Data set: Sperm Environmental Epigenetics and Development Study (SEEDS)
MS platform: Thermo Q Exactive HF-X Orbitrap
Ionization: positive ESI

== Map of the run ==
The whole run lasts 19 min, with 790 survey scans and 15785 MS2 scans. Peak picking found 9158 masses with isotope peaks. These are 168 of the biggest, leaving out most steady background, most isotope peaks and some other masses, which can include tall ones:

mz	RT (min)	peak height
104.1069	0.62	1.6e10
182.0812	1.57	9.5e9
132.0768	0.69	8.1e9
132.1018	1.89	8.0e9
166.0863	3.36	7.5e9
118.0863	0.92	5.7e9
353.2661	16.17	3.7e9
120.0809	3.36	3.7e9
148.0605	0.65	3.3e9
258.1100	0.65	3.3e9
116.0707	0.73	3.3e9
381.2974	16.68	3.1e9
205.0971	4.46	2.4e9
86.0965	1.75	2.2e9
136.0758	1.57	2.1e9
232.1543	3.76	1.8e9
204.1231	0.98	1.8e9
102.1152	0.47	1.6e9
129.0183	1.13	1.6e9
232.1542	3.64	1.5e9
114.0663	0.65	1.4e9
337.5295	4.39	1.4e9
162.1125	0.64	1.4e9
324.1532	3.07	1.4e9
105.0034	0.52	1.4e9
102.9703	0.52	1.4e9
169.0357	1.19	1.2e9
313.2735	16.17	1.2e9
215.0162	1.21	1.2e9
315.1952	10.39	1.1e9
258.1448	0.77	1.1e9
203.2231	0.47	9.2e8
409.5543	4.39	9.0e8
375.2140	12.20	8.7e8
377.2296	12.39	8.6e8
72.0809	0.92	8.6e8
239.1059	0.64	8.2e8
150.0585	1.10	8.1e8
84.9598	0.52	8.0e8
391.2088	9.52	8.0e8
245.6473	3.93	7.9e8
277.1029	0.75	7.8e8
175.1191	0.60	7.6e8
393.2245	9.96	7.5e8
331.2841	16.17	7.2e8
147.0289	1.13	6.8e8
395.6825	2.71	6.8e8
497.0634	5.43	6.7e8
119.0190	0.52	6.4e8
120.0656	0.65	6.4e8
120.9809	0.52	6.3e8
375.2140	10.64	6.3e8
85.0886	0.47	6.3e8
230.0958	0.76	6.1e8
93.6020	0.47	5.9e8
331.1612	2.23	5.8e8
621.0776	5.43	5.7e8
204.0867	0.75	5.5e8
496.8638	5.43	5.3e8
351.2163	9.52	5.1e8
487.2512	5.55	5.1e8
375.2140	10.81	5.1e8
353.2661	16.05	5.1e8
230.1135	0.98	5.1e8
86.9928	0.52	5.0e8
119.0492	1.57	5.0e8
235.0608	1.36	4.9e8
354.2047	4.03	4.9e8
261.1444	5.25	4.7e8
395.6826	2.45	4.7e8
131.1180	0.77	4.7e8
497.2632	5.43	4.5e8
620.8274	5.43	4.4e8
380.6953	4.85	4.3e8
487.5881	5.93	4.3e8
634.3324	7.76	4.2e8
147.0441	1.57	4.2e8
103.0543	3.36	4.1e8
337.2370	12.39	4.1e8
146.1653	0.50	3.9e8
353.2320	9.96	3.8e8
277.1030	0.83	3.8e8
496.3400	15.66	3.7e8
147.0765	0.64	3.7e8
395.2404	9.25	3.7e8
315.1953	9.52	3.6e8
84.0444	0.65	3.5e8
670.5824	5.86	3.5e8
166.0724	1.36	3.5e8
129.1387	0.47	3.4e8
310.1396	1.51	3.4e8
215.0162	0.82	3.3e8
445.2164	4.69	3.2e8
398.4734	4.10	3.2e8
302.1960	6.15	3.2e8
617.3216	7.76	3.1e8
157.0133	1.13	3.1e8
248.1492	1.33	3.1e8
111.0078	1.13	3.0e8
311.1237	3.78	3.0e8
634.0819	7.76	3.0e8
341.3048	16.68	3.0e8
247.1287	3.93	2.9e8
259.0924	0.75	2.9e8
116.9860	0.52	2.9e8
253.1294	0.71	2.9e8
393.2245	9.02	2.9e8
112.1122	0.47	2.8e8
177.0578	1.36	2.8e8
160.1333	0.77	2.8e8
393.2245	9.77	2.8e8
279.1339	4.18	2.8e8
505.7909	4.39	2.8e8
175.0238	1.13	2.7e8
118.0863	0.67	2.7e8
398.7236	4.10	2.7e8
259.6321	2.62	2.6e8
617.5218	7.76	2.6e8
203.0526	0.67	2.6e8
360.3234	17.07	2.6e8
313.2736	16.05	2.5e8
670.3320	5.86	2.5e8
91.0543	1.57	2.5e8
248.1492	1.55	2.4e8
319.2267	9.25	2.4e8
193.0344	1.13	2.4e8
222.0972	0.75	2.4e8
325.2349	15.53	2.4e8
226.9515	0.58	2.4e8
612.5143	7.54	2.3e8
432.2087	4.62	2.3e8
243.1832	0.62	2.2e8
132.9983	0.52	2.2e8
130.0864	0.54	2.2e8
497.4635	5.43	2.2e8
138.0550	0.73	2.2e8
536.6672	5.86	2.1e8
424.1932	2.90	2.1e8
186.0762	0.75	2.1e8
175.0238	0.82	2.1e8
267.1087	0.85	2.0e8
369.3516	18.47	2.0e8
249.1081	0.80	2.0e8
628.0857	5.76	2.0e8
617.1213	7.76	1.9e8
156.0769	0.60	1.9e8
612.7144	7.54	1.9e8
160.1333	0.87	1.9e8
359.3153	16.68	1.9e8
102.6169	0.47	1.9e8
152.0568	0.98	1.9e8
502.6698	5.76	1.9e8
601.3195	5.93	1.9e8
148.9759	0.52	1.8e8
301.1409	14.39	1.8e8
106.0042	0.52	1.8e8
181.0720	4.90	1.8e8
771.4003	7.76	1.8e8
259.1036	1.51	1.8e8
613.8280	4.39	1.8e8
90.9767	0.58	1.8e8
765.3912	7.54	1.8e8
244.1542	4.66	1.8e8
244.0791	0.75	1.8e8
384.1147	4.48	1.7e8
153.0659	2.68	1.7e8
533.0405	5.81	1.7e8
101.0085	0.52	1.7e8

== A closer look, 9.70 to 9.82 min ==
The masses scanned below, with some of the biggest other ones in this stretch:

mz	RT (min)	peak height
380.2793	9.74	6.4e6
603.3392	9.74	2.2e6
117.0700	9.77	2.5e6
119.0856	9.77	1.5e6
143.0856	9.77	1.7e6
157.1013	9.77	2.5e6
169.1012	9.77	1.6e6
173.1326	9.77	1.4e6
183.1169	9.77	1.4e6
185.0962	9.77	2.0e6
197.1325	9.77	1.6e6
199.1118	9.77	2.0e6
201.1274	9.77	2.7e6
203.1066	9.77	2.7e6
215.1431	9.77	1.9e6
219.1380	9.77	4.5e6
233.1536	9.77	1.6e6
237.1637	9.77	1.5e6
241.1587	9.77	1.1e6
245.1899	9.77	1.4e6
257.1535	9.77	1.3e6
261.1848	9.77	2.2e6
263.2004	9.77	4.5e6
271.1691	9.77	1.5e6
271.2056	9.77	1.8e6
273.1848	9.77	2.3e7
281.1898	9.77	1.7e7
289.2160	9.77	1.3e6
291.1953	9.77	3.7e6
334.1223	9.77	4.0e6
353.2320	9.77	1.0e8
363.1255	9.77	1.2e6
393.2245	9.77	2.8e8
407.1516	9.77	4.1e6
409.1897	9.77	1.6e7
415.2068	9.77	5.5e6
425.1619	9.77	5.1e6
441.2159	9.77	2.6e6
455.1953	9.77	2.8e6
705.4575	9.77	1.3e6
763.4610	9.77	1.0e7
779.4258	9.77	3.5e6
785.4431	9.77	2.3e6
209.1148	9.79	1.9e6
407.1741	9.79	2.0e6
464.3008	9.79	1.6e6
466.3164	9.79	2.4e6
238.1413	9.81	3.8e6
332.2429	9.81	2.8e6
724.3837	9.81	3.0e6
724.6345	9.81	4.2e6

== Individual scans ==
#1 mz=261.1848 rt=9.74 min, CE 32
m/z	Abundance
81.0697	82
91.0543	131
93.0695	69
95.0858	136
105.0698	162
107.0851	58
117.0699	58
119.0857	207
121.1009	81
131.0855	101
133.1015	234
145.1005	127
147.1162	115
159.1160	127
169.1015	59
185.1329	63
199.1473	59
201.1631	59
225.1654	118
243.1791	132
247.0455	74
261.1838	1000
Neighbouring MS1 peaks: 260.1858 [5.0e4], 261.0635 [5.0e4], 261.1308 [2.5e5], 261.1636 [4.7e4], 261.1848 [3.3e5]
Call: Ion formula C17H25O2+; adduct and structure open.
Peak formulas, by exact mass:
261.1838 C17H25O2+ precursor
201.1631 C15H21+ loss of C2H4O2
185.1329 C14H17+ loss of C3H8O2
159.1160 C12H15+
147.1162 C11H15+
145.1005 C11H13+
133.1015 C10H13+
131.0855 C10H11+
121.1009 C9H13+
119.0857 C9H11+
117.0699 C9H9+
107.0851 C8H11+
105.0698 C8H9+
95.0858 C7H11+
93.0695 C7H9+
91.0543 C7H7+
81.0697 C6H9+

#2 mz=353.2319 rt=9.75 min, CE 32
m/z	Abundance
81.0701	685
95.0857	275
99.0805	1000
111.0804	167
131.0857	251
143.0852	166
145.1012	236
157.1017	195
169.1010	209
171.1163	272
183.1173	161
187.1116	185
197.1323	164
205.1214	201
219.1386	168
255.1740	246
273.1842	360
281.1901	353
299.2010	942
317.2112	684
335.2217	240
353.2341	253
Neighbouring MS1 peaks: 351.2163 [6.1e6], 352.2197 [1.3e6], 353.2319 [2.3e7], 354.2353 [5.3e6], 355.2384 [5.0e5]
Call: Ion formula C20H33O5+; adduct and structure open.
Peak formulas, by exact mass:
353.2341 C20H33O5+ precursor
335.2217 C20H31O4+ loss of H2O
317.2112 C20H29O3+ loss of 2 H2O
299.2010 C20H27O2+ loss of 3 H2O
281.1901 C20H25O+
273.1842 C18H25O2+
255.1740 C18H23O+
219.1386 C14H19O2+
187.1116 C13H15O+
183.1173 C14H15+
171.1163 C13H15+
169.1010 C13H13+
157.1017 C12H13+
145.1012 C11H13+
143.0852 C11H11+
131.0857 C10H11+
111.0804 C7H11O+
99.0805 C6H11O+
95.0857 C7H11+
81.0701 C6H9+

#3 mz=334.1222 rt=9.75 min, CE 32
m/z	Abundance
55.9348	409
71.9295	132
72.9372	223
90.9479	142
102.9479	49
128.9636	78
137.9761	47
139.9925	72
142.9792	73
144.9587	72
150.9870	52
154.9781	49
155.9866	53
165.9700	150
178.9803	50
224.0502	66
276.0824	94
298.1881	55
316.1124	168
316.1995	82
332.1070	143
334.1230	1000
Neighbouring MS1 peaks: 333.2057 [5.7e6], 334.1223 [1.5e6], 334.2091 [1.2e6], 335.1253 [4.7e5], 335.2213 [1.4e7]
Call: Probably not a sample metabolite as such: iron adduct ion, FeC17H26O3+.

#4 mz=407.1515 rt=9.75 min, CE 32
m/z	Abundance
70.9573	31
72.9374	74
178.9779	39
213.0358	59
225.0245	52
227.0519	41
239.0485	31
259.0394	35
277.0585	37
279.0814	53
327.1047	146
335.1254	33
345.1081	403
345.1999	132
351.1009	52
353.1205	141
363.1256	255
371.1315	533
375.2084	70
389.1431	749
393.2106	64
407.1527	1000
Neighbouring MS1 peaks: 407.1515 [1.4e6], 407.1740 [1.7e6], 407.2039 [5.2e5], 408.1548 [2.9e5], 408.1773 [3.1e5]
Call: Neutral losses: 2 H2O to 371.1315. The spectrum may be mixed.

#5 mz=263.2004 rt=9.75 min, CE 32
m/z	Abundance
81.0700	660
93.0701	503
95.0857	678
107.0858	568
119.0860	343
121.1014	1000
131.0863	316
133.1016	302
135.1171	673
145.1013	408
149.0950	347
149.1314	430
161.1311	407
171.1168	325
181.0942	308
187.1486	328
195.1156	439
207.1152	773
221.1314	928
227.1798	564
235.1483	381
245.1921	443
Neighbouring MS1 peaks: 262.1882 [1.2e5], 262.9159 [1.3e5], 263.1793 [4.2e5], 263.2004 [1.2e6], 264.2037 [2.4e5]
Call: Tentatively the lipid FA 17:3;O (C17H28O3, [M+H-H2O]+).
Peak formulas, by exact mass:
227.1798 C17H23+ loss of 2 H2O
187.1486 C14H19+ loss of C3H8O2
145.1013 C11H13+
135.1171 C10H15+
133.1016 C10H13+
131.0863 C10H11+
121.1014 C9H13+
119.0860 C9H11+
107.0858 C8H11+
95.0857 C7H11+
93.0701 C7H9+
81.0700 C6H9+

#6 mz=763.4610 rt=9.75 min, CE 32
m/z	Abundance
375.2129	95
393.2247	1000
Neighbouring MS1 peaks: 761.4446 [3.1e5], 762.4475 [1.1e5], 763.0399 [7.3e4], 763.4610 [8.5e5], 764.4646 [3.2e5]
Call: Ion formula C40H68NaO12+; adduct and structure open.
Peak formulas, by exact mass:
393.2247 C20H34NaO6+

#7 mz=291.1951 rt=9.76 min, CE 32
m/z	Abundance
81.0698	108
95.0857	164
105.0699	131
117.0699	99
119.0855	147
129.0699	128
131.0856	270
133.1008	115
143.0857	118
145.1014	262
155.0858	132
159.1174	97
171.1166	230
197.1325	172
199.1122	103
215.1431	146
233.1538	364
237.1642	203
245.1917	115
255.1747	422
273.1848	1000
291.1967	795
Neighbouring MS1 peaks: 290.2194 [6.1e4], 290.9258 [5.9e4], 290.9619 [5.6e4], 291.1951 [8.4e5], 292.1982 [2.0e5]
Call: Ion formula C18H27O3+; adduct and structure open.
Peak formulas, by exact mass:
291.1967 C18H27O3+ precursor
273.1848 C18H25O2+ loss of H2O
255.1747 C18H23O+ loss of 2 H2O
237.1642 C18H21+ loss of 3 H2O
233.1538 C15H21O2+ loss of C3H6O
215.1431 C15H19O+ loss of C3H8O2
197.1325 C15H17+
171.1166 C13H15+
159.1174 C12H15+
155.0858 C12H11+
145.1014 C11H13+
143.0857 C11H11+
133.1008 C10H13+
131.0856 C10H11+
129.0699 C10H9+
119.0855 C9H11+
117.0699 C9H9+
105.0699 C8H9+
95.0857 C7H11+
81.0698 C6H9+

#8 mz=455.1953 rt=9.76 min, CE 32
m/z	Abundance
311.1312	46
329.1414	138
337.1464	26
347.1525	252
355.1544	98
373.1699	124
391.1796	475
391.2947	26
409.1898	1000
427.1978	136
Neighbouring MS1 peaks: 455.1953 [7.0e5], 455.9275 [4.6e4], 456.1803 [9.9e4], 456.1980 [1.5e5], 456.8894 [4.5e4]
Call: Neutral losses: CH2O2 to 409.1898, CH2O2 + H2O to 391.1796. Formula candidates: C28H27N2O4+, score 0.14.

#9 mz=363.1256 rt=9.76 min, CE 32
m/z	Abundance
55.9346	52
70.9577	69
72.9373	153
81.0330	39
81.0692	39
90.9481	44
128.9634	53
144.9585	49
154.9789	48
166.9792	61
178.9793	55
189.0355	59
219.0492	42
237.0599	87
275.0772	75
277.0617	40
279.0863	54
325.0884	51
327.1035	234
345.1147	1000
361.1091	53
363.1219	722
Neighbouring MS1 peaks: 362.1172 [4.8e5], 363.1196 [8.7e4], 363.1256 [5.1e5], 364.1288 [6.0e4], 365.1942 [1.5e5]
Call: Probably not a sample metabolite as such: iron adduct ion, FeC15H30NO3Cl+.

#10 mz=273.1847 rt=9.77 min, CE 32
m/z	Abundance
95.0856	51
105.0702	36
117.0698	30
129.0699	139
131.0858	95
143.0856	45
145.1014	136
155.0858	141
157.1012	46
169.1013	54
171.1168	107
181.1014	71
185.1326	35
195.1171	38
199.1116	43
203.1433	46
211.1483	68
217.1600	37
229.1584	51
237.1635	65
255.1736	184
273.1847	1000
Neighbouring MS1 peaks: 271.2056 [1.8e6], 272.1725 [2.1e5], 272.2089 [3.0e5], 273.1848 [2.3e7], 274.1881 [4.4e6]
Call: Ion formula C18H25O2+; adduct and structure open.
Peak formulas, by exact mass:
273.1847 C18H25O2+ precursor
255.1736 C18H23O+ loss of H2O
237.1635 C18H21+ loss of 2 H2O
229.1584 C16H21O+ loss of C2H4O
211.1483 C16H19+ loss of C2H6O2
203.1433 C14H19O+ loss of C4H6O
199.1116 C14H15O+ loss of C4H10O
195.1171 C15H15+
185.1326 C14H17+ loss of C4H8O2
171.1168 C13H15+
169.1013 C13H13+
157.1012 C12H13+
155.0858 C12H11+
145.1014 C11H13+
143.0856 C11H11+
131.0858 C10H11+
129.0699 C10H9+
117.0698 C9H9+
105.0702 C8H9+
95.0856 C7H11+

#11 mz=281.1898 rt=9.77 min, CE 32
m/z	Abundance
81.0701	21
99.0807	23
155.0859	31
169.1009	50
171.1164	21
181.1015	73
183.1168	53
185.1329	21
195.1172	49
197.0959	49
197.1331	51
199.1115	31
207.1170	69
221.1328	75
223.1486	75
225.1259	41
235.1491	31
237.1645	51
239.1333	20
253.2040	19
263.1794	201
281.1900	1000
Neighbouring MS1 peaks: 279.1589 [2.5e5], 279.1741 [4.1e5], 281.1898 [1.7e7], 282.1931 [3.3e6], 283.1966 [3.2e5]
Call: Ion formula C20H25O+; adduct and structure open.
Peak formulas, by exact mass:
281.1900 C20H25O+ precursor
263.1794 C20H23+ loss of H2O
237.1645 C18H21+ loss of C2H4O
235.1491 C18H19+ loss of C2H6O
223.1486 C17H19+ loss of C3H6O
221.1328 C17H17+ loss of C3H8O
207.1170 C16H15+ loss of C4H10O
199.1115 C14H15O+ loss of C6H10
197.1331 C15H17+ loss of C5H8O
197.0959 C14H13O+ loss of C6H12
195.1172 C15H15+ loss of C5H10O
185.1329 C14H17+ loss of C6H8O
183.1168 C14H15+ loss of C6H10O
181.1015 C14H13+
171.1164 C13H15+
169.1009 C13H13+
155.0859 C12H11+
99.0807 C6H11O+
81.0701 C6H9+

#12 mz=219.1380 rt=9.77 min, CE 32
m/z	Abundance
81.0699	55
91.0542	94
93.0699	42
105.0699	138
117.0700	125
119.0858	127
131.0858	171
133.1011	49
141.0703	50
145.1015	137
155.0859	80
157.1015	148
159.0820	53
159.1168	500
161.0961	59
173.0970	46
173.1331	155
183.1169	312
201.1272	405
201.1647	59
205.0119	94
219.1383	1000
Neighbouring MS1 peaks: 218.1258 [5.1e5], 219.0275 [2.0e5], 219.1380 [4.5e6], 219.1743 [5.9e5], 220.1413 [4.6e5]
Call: Ion formula C14H19O2+; adduct and structure open.
Peak formulas, by exact mass:
219.1383 C14H19O2+ precursor
201.1272 C14H17O+ loss of H2O
183.1169 C14H15+ loss of 2 H2O
173.1331 C13H17+ loss of CH2O2
173.0970 C12H13O+ loss of C2H6O
161.0961 C11H13O+ loss of C3H6O
159.1168 C12H15+ loss of C2H4O2
157.1015 C12H13+ loss of C2H6O2
155.0859 C12H11+
145.1015 C11H13+ loss of C3H6O2
141.0703 C11H9+
133.1011 C10H13+ loss of C4H6O2
131.0858 C10H11+ loss of C4H8O2
119.0858 C9H11+
117.0700 C9H9+
105.0699 C8H9+
93.0699 C7H9+
91.0542 C7H7+
81.0699 C6H9+

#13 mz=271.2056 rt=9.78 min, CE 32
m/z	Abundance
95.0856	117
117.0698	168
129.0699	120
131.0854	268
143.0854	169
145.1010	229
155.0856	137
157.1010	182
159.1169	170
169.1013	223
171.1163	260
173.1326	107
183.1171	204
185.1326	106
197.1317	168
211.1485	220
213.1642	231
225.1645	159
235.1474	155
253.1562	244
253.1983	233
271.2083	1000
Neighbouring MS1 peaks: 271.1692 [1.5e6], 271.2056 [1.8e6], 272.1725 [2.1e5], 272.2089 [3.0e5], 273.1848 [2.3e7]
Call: Neutral losses: C2H6O to 225.1645. By mass alone: 173.1326 C13H17+, 169.1013 C13H13+, 159.1169 C12H15+, 157.1010 C12H13+, 155.0856 C12H11+, 145.1010 C11H13+, 143.0854 C11H11+, 131.0854 C10H11+, 129.0699 C10H9+, 117.0698 C9H9+, 95.0856 C7H11+.

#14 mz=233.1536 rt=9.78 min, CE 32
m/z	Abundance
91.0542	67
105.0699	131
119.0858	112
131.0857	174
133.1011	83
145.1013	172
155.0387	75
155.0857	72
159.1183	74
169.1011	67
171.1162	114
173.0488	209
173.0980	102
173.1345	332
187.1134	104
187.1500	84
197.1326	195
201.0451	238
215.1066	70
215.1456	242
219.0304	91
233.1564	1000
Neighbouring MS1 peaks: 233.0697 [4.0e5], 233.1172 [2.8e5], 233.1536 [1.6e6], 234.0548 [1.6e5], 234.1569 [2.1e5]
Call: Neutral losses: 2 H2O to 197.1326. By mass alone: 145.1013 C11H13+, 133.1011 C10H13+, 131.0857 C10H11+, 119.0858 C9H11+, 105.0699 C8H9+, 91.0542 C7H7+. Commonly read as 91.0542 (benzyl or tropylium), though other structures fit.

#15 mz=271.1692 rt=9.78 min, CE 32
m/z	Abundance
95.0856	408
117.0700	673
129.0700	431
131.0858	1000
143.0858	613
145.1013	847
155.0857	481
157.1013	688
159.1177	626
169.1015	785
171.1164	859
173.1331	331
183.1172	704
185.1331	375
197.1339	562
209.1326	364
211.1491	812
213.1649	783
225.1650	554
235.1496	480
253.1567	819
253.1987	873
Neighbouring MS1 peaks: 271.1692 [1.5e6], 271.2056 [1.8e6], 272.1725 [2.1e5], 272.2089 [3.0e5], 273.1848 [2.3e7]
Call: Neutral losses: CH2O2 to 225.1650, C2H4O2 to 211.1491. By mass alone: 173.1331 C13H17+, 171.1164 C13H15+, 169.1015 C13H13+, 157.1013 C12H13+, 155.0857 C12H11+, 145.1013 C11H13+, 143.0858 C11H11+, 131.0858 C10H11+, 129.0700 C10H9+, 117.0700 C9H9+, 95.0856 C7H11+. The spectrum may be mixed.

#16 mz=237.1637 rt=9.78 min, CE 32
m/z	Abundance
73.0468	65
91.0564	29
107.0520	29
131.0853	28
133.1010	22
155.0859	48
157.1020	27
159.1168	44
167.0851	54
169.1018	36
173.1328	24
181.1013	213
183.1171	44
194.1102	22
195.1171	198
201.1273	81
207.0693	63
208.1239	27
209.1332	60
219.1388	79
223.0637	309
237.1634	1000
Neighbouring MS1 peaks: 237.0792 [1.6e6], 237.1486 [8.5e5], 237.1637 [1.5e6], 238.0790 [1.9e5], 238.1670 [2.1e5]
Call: Ion formula C18H21+; adduct and structure open. Possibly formed in the source. The spectrum may be mixed.
Peak formulas, by exact mass:
237.1634 C18H21+ precursor
209.1332 C16H17+ loss of C2H4
195.1171 C15H15+ loss of C3H6
183.1171 C14H15+ loss of C4H6
181.1013 C14H13+ loss of C4H8
173.1328 C13H17+ loss of C5H4
169.1018 C13H13+ loss of C5H8
167.0851 C13H11+ loss of C5H10
159.1168 C12H15+ loss of C6H6
157.1020 C12H13+ loss of C6H8
155.0859 C12H11+ loss of C6H10
133.1010 C10H13+
131.0853 C10H11+

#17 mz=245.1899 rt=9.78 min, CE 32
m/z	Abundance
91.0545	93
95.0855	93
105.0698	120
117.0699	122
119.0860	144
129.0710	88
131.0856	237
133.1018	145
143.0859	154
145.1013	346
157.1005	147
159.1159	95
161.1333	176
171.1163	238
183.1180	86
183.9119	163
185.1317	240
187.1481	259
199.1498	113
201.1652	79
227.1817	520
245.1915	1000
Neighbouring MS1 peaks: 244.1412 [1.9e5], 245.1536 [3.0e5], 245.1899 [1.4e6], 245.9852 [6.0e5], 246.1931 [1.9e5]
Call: Elutes with scan 5, and together they fit one molecule, C17H28O3, as [M+H-H2O]+ there and [M+H-2H2O]+ here. Going by this scan only: By mass alone: 171.1163 C13H15+, 145.1013 C11H13+, 143.0859 C11H11+, 133.1018 C10H13+, 131.0856 C10H11+, 119.0860 C9H11+, 117.0699 C9H9+, 105.0698 C8H9+, 95.0855 C7H11+, 91.0545 C7H7+. Commonly read as 91.0545 (benzyl or tropylium), though other structures fit.

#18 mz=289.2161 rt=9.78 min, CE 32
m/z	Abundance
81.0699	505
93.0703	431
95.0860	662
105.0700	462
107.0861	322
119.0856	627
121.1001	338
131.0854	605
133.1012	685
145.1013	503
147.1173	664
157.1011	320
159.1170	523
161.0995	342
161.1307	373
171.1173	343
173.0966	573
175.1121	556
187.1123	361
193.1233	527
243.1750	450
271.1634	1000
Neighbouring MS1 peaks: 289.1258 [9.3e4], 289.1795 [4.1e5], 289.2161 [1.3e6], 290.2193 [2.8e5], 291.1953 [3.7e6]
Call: Ion formula C19H29O2+; adduct and structure open.
Peak formulas, by exact mass:
243.1750 C17H23O+ loss of C2H6O
193.1233 C12H17O2+ loss of C7H12
187.1123 C13H15O+
175.1121 C12H15O+
173.0966 C12H13O+
171.1173 C13H15+
159.1170 C12H15+
157.1011 C12H13+
147.1173 C11H15+
145.1013 C11H13+
133.1012 C10H13+
131.0854 C10H11+
119.0856 C9H11+
107.0861 C8H11+
105.0700 C8H9+
95.0860 C7H11+
93.0703 C7H9+
81.0699 C6H9+

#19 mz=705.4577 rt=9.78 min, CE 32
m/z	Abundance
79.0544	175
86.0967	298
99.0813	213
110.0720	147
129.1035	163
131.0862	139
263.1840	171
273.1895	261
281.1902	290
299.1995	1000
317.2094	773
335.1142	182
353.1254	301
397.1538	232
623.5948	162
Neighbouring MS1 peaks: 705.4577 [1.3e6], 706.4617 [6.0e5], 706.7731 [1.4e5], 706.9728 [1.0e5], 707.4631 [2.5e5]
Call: By mass alone: 131.0862 C10H11+, 86.0967 C5H12N+, 79.0544 C6H7+. Commonly read as 86.0967 (leucine or isoleucine immonium), though other structures fit.

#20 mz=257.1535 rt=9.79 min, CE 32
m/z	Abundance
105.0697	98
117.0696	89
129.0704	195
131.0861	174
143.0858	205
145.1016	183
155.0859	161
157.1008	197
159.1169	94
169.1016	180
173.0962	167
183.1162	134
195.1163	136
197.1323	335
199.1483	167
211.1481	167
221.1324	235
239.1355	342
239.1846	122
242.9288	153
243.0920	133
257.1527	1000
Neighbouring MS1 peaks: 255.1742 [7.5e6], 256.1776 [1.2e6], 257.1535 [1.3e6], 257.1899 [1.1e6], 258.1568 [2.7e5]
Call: Ion formula C17H21O2+; adduct and structure open. The spectrum may be mixed.
Peak formulas, by exact mass:
257.1527 C17H21O2+ precursor
221.1324 C17H17+ loss of 2 H2O
211.1481 C16H19+ loss of CH2O2
199.1483 C15H19+ loss of C2H2O2
197.1323 C15H17+ loss of C2H4O2
195.1163 C15H15+ loss of C2H6O2
183.1162 C14H15+ loss of C3H6O2
173.0962 C12H13O+ loss of C5H8O
169.1016 C13H13+ loss of C4H8O2
159.1169 C12H15+ loss of C5H6O2
157.1008 C12H13+
155.0859 C12H11+
145.1016 C11H13+
143.0858 C11H11+
131.0861 C10H11+
129.0704 C10H9+
117.0696 C9H9+
105.0697 C8H9+

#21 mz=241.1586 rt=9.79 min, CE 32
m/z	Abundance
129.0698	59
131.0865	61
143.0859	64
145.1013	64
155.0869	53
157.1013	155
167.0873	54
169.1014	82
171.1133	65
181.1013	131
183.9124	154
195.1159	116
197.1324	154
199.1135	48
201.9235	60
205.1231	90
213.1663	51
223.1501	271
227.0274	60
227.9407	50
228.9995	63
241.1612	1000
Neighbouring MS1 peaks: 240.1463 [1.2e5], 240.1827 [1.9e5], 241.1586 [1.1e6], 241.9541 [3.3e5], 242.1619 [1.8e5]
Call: Neutral losses: C2H6O to 195.1159. By mass alone: 169.1014 C13H13+, 157.1013 C12H13+, 145.1013 C11H13+, 143.0859 C11H11+, 129.0698 C10H9+.

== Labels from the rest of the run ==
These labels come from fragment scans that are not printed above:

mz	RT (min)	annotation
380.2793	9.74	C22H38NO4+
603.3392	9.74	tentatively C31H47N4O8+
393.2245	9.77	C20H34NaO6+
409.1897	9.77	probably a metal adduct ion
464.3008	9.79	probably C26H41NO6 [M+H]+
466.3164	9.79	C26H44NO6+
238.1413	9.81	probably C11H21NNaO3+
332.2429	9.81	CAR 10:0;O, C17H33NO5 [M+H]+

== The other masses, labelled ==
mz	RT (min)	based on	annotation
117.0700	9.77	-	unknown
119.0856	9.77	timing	probably an in-source fragment of the molecule that gives 289.2160 (C19H29O2+)
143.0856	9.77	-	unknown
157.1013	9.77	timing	probably an in-source fragment of the molecule that gives 289.2160 (C19H29O2+)
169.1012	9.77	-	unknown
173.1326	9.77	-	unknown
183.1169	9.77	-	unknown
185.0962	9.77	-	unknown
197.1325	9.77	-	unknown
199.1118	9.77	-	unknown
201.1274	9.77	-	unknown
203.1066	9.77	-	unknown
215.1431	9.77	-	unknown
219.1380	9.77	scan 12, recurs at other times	C14H19O2+ (perhaps background, or a peak's tail)
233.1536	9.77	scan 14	unknown
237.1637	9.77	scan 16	probably C18H21+ (the spectrum may be mixed)
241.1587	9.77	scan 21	unknown
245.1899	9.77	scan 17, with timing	probably [M+H-2H2O]+ of the molecule that gives 263.2004 (tentatively FA 17:3;O)
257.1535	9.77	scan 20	C17H21O2+ (the spectrum may be mixed)
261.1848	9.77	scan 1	C17H25O2+
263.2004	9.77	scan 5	tentatively FA 17:3;O, C17H28O3 [M+H-H2O]+
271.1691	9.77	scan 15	unknown
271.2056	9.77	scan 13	unknown
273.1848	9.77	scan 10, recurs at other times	C18H25O2+ (perhaps background, or a peak's tail)
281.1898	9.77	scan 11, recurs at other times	C20H25O+ (perhaps background, or a peak's tail)
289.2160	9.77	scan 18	C19H29O2+
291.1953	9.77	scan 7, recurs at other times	C18H27O3+ (perhaps background, or a peak's tail)
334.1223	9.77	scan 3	probably an iron adduct ion
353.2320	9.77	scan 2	C20H33O5+
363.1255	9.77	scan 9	probably an iron adduct ion
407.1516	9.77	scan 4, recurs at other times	unknown (perhaps background, or a peak's tail)
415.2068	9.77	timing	probably [M+2Na-H]+ of the molecule that gives 393.2245 (C20H34O6)
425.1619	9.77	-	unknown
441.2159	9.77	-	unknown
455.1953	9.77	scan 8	unknown
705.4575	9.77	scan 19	unknown
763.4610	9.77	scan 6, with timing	probably [2M+Na]+ of the molecule that gives 393.2245 (C20H34O6)
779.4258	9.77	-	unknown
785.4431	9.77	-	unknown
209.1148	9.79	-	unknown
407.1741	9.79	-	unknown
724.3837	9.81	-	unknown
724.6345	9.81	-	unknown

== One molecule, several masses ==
- At 9.77 min, 2 masses probably come from one molecule, tentatively FA 17:3;O (C17H28O3): 263.2004 [M+H-H2O]+ and 245.1899 [M+H-2H2O]+.
- At 9.77 min, 3 masses probably come from one molecule, C20H34O6: 393.2245 [M+Na]+, 415.2068 [M+2Na-H]+ and 763.4610 [2M+Na]+.